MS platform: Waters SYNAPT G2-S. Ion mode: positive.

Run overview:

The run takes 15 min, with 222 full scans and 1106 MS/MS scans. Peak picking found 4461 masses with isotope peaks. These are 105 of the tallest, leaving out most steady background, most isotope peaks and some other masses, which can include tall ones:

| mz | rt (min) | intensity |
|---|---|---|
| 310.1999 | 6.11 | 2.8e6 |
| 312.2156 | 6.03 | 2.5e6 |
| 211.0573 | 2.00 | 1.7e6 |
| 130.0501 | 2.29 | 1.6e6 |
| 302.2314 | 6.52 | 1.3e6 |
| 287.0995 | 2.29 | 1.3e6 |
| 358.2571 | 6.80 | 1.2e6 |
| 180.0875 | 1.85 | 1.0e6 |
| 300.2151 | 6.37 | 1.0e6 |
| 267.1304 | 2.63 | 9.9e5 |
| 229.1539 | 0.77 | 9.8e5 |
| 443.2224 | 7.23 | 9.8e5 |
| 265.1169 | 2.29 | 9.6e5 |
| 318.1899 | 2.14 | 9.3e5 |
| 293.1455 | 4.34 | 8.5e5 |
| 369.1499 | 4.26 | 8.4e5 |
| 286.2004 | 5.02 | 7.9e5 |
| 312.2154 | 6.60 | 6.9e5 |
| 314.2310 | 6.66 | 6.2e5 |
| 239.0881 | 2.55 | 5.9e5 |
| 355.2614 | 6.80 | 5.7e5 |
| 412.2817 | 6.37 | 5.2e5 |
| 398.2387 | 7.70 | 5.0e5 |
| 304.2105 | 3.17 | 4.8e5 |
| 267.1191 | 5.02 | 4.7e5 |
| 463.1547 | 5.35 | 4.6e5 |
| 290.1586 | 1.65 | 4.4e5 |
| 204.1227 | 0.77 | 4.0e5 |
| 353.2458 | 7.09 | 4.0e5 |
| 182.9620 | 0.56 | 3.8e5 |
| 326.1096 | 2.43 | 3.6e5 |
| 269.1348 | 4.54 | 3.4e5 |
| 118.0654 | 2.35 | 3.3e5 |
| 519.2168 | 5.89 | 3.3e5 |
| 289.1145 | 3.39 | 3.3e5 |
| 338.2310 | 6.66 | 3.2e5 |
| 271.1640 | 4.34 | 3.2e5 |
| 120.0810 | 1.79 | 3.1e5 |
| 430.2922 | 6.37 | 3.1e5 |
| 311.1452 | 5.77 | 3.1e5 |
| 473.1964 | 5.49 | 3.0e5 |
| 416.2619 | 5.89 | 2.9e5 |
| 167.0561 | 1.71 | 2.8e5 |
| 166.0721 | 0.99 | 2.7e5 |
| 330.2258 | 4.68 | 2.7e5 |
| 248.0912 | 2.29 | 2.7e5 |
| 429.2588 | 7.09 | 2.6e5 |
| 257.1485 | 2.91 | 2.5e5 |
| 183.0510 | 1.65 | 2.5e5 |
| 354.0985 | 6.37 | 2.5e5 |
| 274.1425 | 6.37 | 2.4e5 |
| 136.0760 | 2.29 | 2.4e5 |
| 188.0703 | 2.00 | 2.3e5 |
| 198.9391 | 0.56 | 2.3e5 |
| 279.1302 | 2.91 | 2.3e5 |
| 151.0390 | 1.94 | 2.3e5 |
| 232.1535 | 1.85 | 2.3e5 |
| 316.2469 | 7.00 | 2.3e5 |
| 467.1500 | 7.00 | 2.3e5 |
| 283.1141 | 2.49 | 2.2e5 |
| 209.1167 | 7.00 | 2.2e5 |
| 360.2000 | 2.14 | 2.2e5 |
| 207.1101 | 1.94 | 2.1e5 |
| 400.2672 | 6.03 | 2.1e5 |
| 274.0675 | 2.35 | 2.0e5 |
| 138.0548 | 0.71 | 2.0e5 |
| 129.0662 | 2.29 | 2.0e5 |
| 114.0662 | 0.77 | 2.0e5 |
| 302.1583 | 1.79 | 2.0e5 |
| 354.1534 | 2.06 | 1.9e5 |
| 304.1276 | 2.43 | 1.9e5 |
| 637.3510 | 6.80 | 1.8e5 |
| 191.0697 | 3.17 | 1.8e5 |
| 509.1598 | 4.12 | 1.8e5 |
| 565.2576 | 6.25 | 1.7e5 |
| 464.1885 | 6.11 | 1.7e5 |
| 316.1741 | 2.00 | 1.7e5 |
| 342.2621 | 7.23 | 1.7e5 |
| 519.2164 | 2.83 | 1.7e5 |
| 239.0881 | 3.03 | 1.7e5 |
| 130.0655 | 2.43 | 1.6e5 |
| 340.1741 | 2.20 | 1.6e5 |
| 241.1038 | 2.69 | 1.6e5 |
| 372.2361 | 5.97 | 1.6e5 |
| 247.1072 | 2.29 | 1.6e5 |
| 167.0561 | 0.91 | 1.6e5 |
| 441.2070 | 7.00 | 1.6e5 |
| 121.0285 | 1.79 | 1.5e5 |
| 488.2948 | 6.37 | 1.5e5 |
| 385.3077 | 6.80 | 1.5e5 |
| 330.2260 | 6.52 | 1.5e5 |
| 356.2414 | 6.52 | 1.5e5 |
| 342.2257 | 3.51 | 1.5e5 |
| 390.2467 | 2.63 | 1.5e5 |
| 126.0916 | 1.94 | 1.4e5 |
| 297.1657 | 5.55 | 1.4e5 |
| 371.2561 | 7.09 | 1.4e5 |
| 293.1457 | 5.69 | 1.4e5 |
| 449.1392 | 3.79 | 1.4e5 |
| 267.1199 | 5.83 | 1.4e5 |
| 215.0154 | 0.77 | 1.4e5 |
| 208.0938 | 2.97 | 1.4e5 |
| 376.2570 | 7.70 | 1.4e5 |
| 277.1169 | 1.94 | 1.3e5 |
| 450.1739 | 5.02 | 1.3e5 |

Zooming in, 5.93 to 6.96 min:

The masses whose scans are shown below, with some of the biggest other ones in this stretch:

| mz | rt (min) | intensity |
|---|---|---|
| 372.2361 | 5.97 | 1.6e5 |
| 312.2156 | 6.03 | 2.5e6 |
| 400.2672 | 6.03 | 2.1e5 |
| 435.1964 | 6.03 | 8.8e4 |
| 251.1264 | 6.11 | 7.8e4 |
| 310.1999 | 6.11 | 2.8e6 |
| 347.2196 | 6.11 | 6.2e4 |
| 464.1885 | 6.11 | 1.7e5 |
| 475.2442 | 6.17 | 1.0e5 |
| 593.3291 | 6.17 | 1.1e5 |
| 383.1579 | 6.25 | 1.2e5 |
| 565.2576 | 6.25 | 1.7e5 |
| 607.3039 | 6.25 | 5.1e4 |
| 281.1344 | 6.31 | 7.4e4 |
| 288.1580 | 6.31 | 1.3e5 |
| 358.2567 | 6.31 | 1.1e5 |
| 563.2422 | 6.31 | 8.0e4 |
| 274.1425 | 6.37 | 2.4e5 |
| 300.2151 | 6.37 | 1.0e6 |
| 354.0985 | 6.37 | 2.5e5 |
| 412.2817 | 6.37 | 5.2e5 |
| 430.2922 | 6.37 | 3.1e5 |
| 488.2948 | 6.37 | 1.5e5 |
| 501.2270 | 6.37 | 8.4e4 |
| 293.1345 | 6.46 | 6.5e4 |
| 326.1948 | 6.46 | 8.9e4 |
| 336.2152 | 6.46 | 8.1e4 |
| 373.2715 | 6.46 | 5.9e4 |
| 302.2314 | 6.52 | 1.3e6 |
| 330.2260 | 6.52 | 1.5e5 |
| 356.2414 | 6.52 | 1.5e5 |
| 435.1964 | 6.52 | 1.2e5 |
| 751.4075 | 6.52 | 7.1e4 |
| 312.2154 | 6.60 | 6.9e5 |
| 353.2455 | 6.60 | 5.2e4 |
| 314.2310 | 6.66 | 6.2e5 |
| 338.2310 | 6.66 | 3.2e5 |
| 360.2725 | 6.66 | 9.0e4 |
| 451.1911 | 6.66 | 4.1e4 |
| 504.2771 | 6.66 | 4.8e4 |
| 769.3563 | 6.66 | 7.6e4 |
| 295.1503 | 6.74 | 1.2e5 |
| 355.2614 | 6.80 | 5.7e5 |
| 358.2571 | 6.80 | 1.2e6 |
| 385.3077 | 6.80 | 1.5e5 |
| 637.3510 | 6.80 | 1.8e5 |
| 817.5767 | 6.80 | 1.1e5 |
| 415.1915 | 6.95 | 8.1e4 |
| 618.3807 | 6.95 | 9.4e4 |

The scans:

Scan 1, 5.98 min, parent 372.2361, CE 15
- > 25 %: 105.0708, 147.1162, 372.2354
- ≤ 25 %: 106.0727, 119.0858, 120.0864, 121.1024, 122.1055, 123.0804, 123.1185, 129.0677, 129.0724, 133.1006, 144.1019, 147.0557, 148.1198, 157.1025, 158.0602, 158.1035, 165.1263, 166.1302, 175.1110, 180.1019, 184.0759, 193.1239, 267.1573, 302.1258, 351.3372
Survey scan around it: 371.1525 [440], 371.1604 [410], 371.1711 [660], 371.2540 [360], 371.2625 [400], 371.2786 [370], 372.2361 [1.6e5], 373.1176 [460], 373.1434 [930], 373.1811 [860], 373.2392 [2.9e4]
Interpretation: C19H34NO6+; most likely C19H33NO6 as [M+H]+. No structure assigned. (p = 0.85).
Fragment ions: 372.2354 = precursor | 267.1573 = C15H23O4+ | 193.1239 = C12H17O2+ | 184.0759 = C12H10NO+ | 180.1019 = C10H14NO2+ | 175.1110 = C12H15O+ | 165.1263 = C11H17O+ | 158.0602 = C10H8NO+ | 157.1025 = C12H13+ | 147.1162 = C11H15+ | 144.1019 = C7H14NO2+ | 133.1006 = C10H13+ | 123.0804 = C8H11O+ | 121.1024 = C9H13+ | 119.0858 = C9H11+ | 105.0708 = C8H9+

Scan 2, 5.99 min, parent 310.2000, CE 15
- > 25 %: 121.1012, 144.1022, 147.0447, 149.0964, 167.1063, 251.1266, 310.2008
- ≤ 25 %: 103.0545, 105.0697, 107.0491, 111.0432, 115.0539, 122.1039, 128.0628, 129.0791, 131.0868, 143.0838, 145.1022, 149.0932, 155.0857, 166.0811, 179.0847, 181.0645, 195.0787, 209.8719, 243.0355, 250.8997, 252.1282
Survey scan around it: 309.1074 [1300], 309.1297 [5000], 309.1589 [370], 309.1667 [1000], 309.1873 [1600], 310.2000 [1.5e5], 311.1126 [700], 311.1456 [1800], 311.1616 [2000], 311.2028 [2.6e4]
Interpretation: Best ion formula, uncertain: C17H28NO4+. (p = 0.59).
Fragment ions: 310.2008 = precursor | 251.1266 = C14H19O4+ (C3H9N lost) | 179.0847 = C14H11+ | 167.1063 = C10H15O2+ | 155.0857 = C12H11+ | 149.0964 = C10H13O+ | 147.0447 = C9H7O2+ | 145.1022 = C11H13+ | 144.1022 = C7H14NO2+ | 131.0868 = C10H11+ | 121.1012 = C9H13+ | 115.0539 = C9H7+ | 111.0432 = C6H7O2+ | 107.0491 = C7H7O+ | 105.0697 = C8H9+ | 103.0545 = C8H7+

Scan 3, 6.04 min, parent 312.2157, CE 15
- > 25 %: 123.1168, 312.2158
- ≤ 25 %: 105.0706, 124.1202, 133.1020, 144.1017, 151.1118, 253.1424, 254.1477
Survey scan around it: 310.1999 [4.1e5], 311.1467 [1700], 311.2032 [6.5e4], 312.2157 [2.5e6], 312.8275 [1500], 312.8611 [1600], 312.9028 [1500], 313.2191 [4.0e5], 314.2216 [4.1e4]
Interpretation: Composition C17H30NO4+; not identified further. (p = 0.93).
Fragment ions: 312.2158 = precursor | 253.1424 = C14H21O4+ (C3H9N lost) | 151.1118 = C10H15O+ | 144.1017 = C7H14NO2+ | 133.1020 = C10H13+ | 123.1168 = C9H15+ | 105.0706 = C8H9+
Ranked candidates for C17H29NO4 [M+H]+: CC(C)=CCCC(C)=CC(=O)OC(CC(=O)[O-])C[N+](C)(C)C 0.23 | something else 0.77

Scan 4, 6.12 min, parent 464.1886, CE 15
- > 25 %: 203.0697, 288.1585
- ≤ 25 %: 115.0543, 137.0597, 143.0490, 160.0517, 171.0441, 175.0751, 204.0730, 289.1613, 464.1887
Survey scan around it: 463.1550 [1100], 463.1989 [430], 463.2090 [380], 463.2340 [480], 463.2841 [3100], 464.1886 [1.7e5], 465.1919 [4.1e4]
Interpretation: C23H30NO9+; most likely C23H29NO9 as [M+H]+. No structure assigned. (p = 0.96).
Fragment ions: 464.1887 = precursor | 288.1585 = C17H22NO3+ | 203.0697 = C12H11O3+ | 175.0751 = C11H11O2+ | 171.0441 = C11H7O2+ | 143.0490 = C10H7O+ | 137.0597 = C8H9O2+ | 115.0543 = C9H7+
Ranked candidates for C23H29NO9 [M+H]+: COc1cc(C=CC=CC(=O)N2CCCCC2)ccc1OC1OC(C(=O)O)C(O)C(O)C1O (in silico) 0.21 | COc1ccc(C=CC=CC(=O)N2CCCCC2)cc1OC1OC(C(=O)O)C(O)C(O)C1O (in silico) 0.03 | something else 0.76

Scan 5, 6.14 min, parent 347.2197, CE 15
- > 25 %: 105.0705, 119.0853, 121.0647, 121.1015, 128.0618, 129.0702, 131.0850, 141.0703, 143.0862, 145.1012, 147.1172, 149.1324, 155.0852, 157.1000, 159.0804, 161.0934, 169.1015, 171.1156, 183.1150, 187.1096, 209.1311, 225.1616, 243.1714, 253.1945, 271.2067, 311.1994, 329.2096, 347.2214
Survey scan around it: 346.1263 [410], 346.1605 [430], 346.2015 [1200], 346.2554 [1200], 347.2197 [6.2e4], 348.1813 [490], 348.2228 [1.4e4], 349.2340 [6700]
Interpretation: Composition C21H31O4+; not identified further. (p = 1.00).
Fragment ions: 347.2214 = precursor | 329.2096 = C21H29O3+ (H2O lost) | 311.1994 = C21H27O2+ (2 H2O lost) | 271.2067 = C19H27O+ (C2H4O3 lost) | 253.1945 = C19H25+ (C2H6O4 lost) | 171.1156 = C13H15+ | 169.1015 = C13H13+ | 159.0804 = C11H11O+ | 157.1000 = C12H13+ | 155.0852 = C12H11+ | 149.1324 = C11H17+ | 147.1172 = C11H15+ | 145.1012 = C11H13+ | 143.0862 = C11H11+ | 141.0703 = C11H9+ | 131.0850 = C10H11+ | 129.0702 = C10H9+ | 121.1015 = C9H13+ | 121.0647 = C8H9O+ | 119.0853 = C9H11+ | 105.0705 = C8H9+

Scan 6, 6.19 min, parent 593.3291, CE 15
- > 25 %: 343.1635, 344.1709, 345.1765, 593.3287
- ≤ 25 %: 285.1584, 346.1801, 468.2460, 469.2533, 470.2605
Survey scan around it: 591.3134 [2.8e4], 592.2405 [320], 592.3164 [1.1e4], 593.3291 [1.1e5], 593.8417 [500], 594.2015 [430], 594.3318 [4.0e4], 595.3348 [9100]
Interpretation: C33H45N4O6+; most likely C33H44N4O6 as [M+H]+. No structure assigned. (p = 0.86). Class: Tetrapyrroles and derivatives.
Fragment ions: 593.3287 = precursor | 468.2460 = C26H34N3O5+
Ranked candidates for C33H44N4O6 [M+H]+: CCC1=C(C)C(=O)NC1CC1=NC(=Cc2[nH]c(CC3NC(=O)C(CC)C3C)c(C)c2CCC(=O)O)C(CCC(=O)O)=C1C (in silico) 0.12 | CCC=C(C)C(Cc1[nH]c(C=C2N=C(CC3NC(=O)C(C)=C3CC)C(C)=C2CCC(=O)O)c(CCC(=O)O)c1C)NC=O 0.04 | something else 0.84

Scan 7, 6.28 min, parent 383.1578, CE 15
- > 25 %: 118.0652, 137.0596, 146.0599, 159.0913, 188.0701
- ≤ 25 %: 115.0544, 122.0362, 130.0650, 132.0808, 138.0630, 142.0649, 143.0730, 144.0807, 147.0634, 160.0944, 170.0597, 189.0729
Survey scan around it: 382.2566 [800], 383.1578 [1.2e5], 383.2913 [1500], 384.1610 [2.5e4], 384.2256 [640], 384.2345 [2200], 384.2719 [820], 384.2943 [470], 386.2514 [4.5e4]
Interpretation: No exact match. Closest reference: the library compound, O=C(CCc1ccccc1)NC(Cc1c[nH]c2ccccc12)C(=O)O ([M+H]+ 337.1547), shifted by +46.0055 (+CH2O2). Formula C21H22N2O5, [M+H]+. The scaffold is a hypothesis.
Fragment ions: 188.0701 = C11H10NO2+ | 170.0597 = C11H8NO+ | 159.0913 = C10H11N2+ | 146.0599 = C9H8NO+ | 144.0807 = C10H10N+ | 142.0649 = C10H8N+ | 137.0596 = C8H9O2+ | 132.0808 = C9H10N+ | 130.0650 = C9H8N+ | 118.0652 = C8H8N+ | 115.0544 = C9H7+

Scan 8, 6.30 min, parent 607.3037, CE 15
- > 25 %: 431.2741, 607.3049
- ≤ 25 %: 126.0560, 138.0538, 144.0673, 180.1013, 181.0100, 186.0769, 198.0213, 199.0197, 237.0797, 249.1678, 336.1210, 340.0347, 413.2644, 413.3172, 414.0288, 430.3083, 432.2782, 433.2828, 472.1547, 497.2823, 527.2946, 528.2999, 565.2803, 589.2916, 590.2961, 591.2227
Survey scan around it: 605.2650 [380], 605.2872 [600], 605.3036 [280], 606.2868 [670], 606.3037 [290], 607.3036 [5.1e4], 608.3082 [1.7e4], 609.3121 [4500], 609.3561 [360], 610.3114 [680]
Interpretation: Tentative formulas, best first: C34H43N2O8+ 0.10; C31H47N2O8S+ 0.09. Mass differences fit H2O to 589.2916, C6H8O6 to 431.2741. By mass alone: 126.0560 C6H8NO2+.

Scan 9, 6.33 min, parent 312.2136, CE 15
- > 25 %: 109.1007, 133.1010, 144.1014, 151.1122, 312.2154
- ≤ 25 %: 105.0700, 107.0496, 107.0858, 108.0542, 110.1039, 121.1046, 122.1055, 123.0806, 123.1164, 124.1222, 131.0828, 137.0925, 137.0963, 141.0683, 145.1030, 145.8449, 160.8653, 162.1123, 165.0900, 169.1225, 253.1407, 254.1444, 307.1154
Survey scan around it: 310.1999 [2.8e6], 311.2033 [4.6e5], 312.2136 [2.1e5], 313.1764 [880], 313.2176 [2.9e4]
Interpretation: Composition C17H30NO4+; not identified further. (p = 0.98).
Fragment ions: 312.2154 = precursor | 169.1225 = C10H17O2+ | 165.0900 = C10H13O2+ | 162.1123 = C7H16NO3+ | 151.1122 = C10H15O+ | 144.1014 = C7H14NO2+ | 137.0963 = C9H13O+ | 133.1010 = C10H13+ | 123.1164 = C9H15+ | 123.0806 = C8H11O+ | 109.1007 = C8H13+ | 107.0858 = C8H11+ | 107.0496 = C7H7O+ | 105.0700 = C8H9+

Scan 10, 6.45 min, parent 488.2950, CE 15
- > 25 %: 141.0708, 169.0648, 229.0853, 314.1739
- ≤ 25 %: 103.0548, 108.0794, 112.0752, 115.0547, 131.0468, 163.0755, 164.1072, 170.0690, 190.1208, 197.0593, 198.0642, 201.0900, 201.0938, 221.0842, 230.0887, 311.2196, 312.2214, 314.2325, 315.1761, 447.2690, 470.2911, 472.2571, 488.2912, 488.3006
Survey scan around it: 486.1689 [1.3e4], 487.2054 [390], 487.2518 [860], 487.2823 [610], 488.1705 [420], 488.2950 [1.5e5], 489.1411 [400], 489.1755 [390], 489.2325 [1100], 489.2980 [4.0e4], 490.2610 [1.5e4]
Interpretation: Tentatively glycocholic acid, CC(CCC(=O)NCC(=O)O)C1CCC2C3C(O)CC4CC(O)CCC4(C)C3CC(O)C12C or a related isomer (C26H43NO6, [M+Na]+). (p = 0.57). Class: Steroids and steroid derivatives.
Fragment ions: 488.3006 = precursor | 470.2911 = C26H41NNaO5+ (H2O lost) | 447.2690 = C24H40NaO6+ (C2H3N lost) | 314.1739 = C17H25NNaO3+ | 197.0593 = C13H9O2+ | 190.1208 = C10H17NNaO+ | 169.0648 = C12H9O+ | 164.1072 = C10H14NO+ | 163.0755 = C10H11O2+ | 141.0708 = C11H9+ | 131.0468 = C7H8NaO+ | 115.0547 = C9H7+ | 112.0752 = C6H10NO+ | 108.0794 = C5H11NNa+ | 103.0548 = C8H7+
Ranked candidates for C26H43NO6 [M+Na]+: glycohyocholic acid, CC(CCC(=O)NCC(=O)O)C1CCC2C3C(O)C(O)C4CC(O)CCC4(C)C3CCC12C 0.08 | glycocholic acid, CC(CCC(=O)NCC(=O)O)C1CCC2C3C(O)CC4CC(O)CCC4(C)C3CC(O)C12C 0.08 | something else 0.84

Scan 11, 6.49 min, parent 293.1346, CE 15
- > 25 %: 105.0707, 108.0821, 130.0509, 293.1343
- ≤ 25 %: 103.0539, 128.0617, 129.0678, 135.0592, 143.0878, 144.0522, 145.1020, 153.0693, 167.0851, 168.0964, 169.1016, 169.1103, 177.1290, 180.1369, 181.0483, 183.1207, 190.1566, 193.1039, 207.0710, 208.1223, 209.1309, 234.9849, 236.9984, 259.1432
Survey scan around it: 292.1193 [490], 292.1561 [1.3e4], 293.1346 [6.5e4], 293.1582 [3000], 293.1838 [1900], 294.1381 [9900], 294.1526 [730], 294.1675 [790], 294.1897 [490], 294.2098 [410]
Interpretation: By mass alone: 169.1016 C13H13+, 145.1020 C11H13+, 108.0821 C7H10N+, 105.0707 C8H9+.

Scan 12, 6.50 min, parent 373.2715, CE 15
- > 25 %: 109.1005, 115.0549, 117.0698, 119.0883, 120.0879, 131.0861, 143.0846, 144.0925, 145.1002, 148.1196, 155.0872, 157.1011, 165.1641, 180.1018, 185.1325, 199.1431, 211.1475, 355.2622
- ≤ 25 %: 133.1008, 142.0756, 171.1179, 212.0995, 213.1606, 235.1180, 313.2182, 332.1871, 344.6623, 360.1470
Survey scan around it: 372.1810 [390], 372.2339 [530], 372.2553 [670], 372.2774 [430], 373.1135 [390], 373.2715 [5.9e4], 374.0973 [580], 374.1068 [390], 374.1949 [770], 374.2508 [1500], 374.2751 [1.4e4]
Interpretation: Best ion formula, uncertain: C24H37O3+. (p = 0.82).
Fragment ions: 355.2622 = C24H35O2+ (H2O lost) | 313.2182 = C21H29O2+ (C3H8O lost) | 211.1475 = C16H19+ | 185.1325 = C14H17+ | 171.1179 = C13H15+ | 165.1641 = C12H21+ | 157.1011 = C12H13+ | 145.1002 = C11H13+ | 143.0846 = C11H11+ | 133.1008 = C10H13+ | 131.0861 = C10H11+ | 117.0698 = C9H9+ | 115.0549 = C9H7+ | 109.1005 = C8H13+

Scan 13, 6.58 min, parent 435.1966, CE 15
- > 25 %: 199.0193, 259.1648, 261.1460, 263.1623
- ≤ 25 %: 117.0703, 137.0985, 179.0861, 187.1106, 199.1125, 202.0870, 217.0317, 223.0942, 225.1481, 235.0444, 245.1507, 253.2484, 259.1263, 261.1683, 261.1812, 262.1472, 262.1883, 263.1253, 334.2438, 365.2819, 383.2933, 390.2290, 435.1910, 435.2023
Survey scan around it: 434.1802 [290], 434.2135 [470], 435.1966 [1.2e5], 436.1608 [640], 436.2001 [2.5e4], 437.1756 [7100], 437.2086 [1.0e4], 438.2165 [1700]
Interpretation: Mass differences fit C6H8O6 to 259.1648. By mass alone: 117.0703 C9H9+.

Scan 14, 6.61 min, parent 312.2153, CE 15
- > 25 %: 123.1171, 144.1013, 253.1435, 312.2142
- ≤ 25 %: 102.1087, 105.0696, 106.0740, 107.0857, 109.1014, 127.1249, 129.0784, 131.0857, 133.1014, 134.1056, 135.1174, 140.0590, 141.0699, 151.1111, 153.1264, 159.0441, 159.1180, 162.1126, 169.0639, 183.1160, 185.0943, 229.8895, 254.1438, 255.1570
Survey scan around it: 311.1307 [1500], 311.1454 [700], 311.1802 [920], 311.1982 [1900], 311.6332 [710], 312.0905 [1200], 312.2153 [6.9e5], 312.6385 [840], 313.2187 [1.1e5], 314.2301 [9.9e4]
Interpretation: Best ion formula, uncertain: C17H30NO4+. (p = 0.57).
Fragment ions: 312.2142 = precursor | 253.1435 = C14H21O4+ (C3H9N lost) | 183.1160 = C14H15+ | 169.0639 = C12H9O+ | 162.1126 = C7H16NO3+ | 159.1180 = C12H15+ | 159.0441 = C10H7O2+ | 153.1264 = C10H17O+ | 151.1111 = C10H15O+ | 144.1013 = C7H14NO2+ | 141.0699 = C11H9+ | 135.1174 = C10H15+ | 133.1014 = C10H13+ | 131.0857 = C10H11+ | 123.1171 = C9H15+ | 109.1014 = C8H13+ | 107.0857 = C8H11+ | 105.0696 = C8H9+

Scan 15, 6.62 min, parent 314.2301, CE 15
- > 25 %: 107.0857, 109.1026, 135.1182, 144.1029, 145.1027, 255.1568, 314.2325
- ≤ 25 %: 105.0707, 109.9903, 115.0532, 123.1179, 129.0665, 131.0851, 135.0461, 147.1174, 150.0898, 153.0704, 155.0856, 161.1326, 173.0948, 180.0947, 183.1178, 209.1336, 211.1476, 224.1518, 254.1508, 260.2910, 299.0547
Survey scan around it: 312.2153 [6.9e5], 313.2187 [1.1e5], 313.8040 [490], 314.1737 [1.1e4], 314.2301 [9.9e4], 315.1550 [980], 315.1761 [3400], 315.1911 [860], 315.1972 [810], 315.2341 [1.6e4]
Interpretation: Composition C17H32NO4+; not identified further. A better scan would help confirm this. (p = 0.94).
Fragment ions: 314.2325 = precursor | 211.1476 = C16H19+ | 183.1178 = C14H15+ | 161.1326 = C12H17+ | 155.0856 = C12H11+ | 153.0704 = C12H9+ | 147.1174 = C11H15+ | 145.1027 = C11H13+ | 144.1029 = C7H14NO2+ | 135.1182 = C10H15+ | 131.0851 = C10H11+ | 123.1179 = C9H15+ | 115.0532 = C9H7+ | 109.1026 = C8H13+ | 107.0857 = C8H11+ | 105.0707 = C8H9+

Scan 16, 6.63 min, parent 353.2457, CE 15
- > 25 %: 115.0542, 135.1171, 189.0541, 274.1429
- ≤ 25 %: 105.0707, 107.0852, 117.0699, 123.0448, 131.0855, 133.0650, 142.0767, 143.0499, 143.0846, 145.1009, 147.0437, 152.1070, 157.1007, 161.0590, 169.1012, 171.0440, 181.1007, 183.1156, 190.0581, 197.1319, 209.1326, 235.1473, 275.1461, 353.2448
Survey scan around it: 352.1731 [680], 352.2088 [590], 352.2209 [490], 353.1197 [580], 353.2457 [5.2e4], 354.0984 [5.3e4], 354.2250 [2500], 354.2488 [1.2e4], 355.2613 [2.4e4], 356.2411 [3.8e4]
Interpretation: Best ion formula, uncertain: C19H33N2O4+. This ion alone may not settle the call. (p = 0.68).
Fragment ions: 353.2448 = precursor | 235.1473 = C18H19+ | 209.1326 = C16H17+ | 189.0541 = C11H9O3+ | 183.1156 = C14H15+ | 181.1007 = C14H13+ | 171.0440 = C11H7O2+ | 169.1012 = C13H13+ | 161.0590 = C10H9O2+ | 157.1007 = C12H13+ | 152.1070 = C9H14NO+ | 147.0437 = C9H7O2+ | 145.1009 = C11H13+ | 143.0846 = C11H11+ | 143.0499 = C10H7O+ | 135.1171 = C10H15+ | 133.0650 = C9H9O+ | 131.0855 = C10H11+ | 123.0448 = C7H7O2+ | 117.0699 = C9H9+ | 115.0542 = C9H7+ | 107.0852 = C8H11+ | 105.0707 = C8H9+

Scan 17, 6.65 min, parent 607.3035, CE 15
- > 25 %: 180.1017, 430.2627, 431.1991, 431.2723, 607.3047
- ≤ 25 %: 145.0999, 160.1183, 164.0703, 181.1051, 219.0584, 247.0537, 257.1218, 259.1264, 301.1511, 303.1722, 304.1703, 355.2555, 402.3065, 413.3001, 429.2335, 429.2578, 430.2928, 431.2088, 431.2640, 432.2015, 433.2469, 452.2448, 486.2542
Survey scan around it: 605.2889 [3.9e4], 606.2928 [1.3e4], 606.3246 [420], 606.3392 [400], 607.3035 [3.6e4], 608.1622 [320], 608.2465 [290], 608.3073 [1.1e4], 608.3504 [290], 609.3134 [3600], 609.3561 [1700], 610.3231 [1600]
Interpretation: Composition C30H48NaO11+; not identified further. A better scan would help confirm this. Much of the strong signal is not assigned to this ion.

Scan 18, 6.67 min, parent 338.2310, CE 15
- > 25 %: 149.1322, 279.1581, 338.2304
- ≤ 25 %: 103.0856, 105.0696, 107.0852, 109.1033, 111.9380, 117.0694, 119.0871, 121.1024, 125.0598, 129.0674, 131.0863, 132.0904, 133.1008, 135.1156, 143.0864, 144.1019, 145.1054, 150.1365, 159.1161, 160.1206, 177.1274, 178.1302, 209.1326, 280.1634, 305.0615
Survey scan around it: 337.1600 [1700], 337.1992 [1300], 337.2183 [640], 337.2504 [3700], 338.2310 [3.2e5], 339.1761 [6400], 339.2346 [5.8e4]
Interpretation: Likely the lipid CAR 12:3 (C19H31NO4, [M+H]+). (p = 0.78).
Fragment ions: 338.2304 = precursor | 279.1581 = C16H23O4+ (C3H9N lost) | 209.1326 = C16H17+ | 177.1274 = C12H17O+ | 159.1161 = C12H15+ | 149.1322 = C11H17+ | 144.1019 = C7H14NO2+ | 143.0864 = C11H11+ | 135.1156 = C10H15+ | 133.1008 = C10H13+ | 131.0863 = C10H11+ | 125.0598 = C7H9O2+ | 121.1024 = C9H13+ | 117.0694 = C9H9+ | 107.0852 = C8H11+ | 105.0696 = C8H9+

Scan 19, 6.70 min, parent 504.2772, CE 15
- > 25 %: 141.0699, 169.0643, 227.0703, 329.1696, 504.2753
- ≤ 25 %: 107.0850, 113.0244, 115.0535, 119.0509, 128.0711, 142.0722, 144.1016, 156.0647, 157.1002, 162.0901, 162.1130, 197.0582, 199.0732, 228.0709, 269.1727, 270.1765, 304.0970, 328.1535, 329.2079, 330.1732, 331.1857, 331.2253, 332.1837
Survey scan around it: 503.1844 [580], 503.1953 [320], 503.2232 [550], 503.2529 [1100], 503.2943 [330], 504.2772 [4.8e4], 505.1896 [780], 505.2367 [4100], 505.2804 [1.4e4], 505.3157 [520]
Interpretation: By mass alone: 141.0699 C11H9+, 113.0244 C5H5O3+.

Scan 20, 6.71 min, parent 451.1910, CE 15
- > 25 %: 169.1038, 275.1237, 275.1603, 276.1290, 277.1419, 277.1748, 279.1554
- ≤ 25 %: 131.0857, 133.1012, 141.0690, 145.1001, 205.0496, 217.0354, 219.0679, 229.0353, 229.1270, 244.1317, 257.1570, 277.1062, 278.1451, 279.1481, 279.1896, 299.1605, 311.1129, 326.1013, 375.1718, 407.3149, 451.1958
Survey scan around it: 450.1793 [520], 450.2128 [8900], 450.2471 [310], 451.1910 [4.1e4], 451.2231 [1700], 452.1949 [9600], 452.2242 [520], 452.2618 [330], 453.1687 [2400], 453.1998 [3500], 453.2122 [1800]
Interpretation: Mass differences fit C6H8O6 to 275.1603. By mass alone: 133.1012 C10H13+, 131.0857 C10H11+.

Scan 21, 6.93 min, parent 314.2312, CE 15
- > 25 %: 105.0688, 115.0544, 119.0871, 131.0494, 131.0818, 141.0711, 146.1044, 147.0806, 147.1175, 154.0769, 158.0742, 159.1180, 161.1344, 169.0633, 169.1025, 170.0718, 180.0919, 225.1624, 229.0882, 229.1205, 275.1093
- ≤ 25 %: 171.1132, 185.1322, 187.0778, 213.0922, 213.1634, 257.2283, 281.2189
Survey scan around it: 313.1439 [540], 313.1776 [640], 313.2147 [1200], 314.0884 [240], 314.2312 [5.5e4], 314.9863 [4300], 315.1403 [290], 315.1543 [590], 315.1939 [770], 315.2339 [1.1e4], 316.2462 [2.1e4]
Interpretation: Best ion formula, uncertain: C17H32NO4+. A better scan would help confirm this.

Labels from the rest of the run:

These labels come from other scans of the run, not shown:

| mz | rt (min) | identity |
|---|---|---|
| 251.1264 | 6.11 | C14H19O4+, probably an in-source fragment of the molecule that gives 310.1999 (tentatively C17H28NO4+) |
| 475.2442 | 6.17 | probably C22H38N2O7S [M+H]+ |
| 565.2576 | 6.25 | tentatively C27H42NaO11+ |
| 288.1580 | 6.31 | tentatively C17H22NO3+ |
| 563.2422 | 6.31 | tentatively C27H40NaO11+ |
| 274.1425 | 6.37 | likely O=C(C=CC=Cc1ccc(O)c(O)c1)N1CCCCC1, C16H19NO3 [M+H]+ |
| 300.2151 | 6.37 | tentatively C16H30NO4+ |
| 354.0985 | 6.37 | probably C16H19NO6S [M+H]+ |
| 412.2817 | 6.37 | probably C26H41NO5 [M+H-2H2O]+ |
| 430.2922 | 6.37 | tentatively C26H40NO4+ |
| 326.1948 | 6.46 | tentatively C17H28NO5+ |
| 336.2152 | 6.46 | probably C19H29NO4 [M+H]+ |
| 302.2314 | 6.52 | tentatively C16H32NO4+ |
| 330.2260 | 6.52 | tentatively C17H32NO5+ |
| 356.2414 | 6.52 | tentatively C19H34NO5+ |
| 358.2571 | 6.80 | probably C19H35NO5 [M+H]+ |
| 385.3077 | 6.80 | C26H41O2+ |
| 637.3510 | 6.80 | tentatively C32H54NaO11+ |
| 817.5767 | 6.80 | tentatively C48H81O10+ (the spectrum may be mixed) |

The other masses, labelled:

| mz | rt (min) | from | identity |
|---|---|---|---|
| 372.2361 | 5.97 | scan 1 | probably C19H33NO6 [M+H]+ |
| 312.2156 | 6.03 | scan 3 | C17H30NO4+ |
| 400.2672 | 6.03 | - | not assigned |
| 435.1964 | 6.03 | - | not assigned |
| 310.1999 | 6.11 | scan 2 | tentatively C17H28NO4+ |
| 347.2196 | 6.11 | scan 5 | C21H31O4+ |
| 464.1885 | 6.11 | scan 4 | probably C23H29NO9 [M+H]+ |
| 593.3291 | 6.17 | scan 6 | probably C33H44N4O6 [M+H]+ |
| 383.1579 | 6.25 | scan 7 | probably C21H22N2O5 [M+H]+ |
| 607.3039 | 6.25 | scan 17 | probably C30H48NaO11+ (the spectrum may be mixed) |
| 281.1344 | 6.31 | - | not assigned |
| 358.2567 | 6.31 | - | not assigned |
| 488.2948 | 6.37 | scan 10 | tentatively glycocholic acid or an isomer, C26H43NO6 [M+Na]+ |
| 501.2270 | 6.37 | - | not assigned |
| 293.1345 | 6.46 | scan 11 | not assigned |
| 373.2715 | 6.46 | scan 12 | tentatively C24H37O3+ |
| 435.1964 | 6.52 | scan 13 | not assigned |
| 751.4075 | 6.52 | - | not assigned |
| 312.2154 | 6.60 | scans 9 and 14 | C17H30NO4+ |
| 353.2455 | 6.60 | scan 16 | tentatively C19H33N2O4+ |
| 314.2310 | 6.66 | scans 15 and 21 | probably C17H32NO4+ |
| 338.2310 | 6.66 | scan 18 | likely CAR 12:3, C19H31NO4 [M+H]+ |
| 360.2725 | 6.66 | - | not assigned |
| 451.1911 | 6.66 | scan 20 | not assigned |
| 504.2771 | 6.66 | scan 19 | not assigned |
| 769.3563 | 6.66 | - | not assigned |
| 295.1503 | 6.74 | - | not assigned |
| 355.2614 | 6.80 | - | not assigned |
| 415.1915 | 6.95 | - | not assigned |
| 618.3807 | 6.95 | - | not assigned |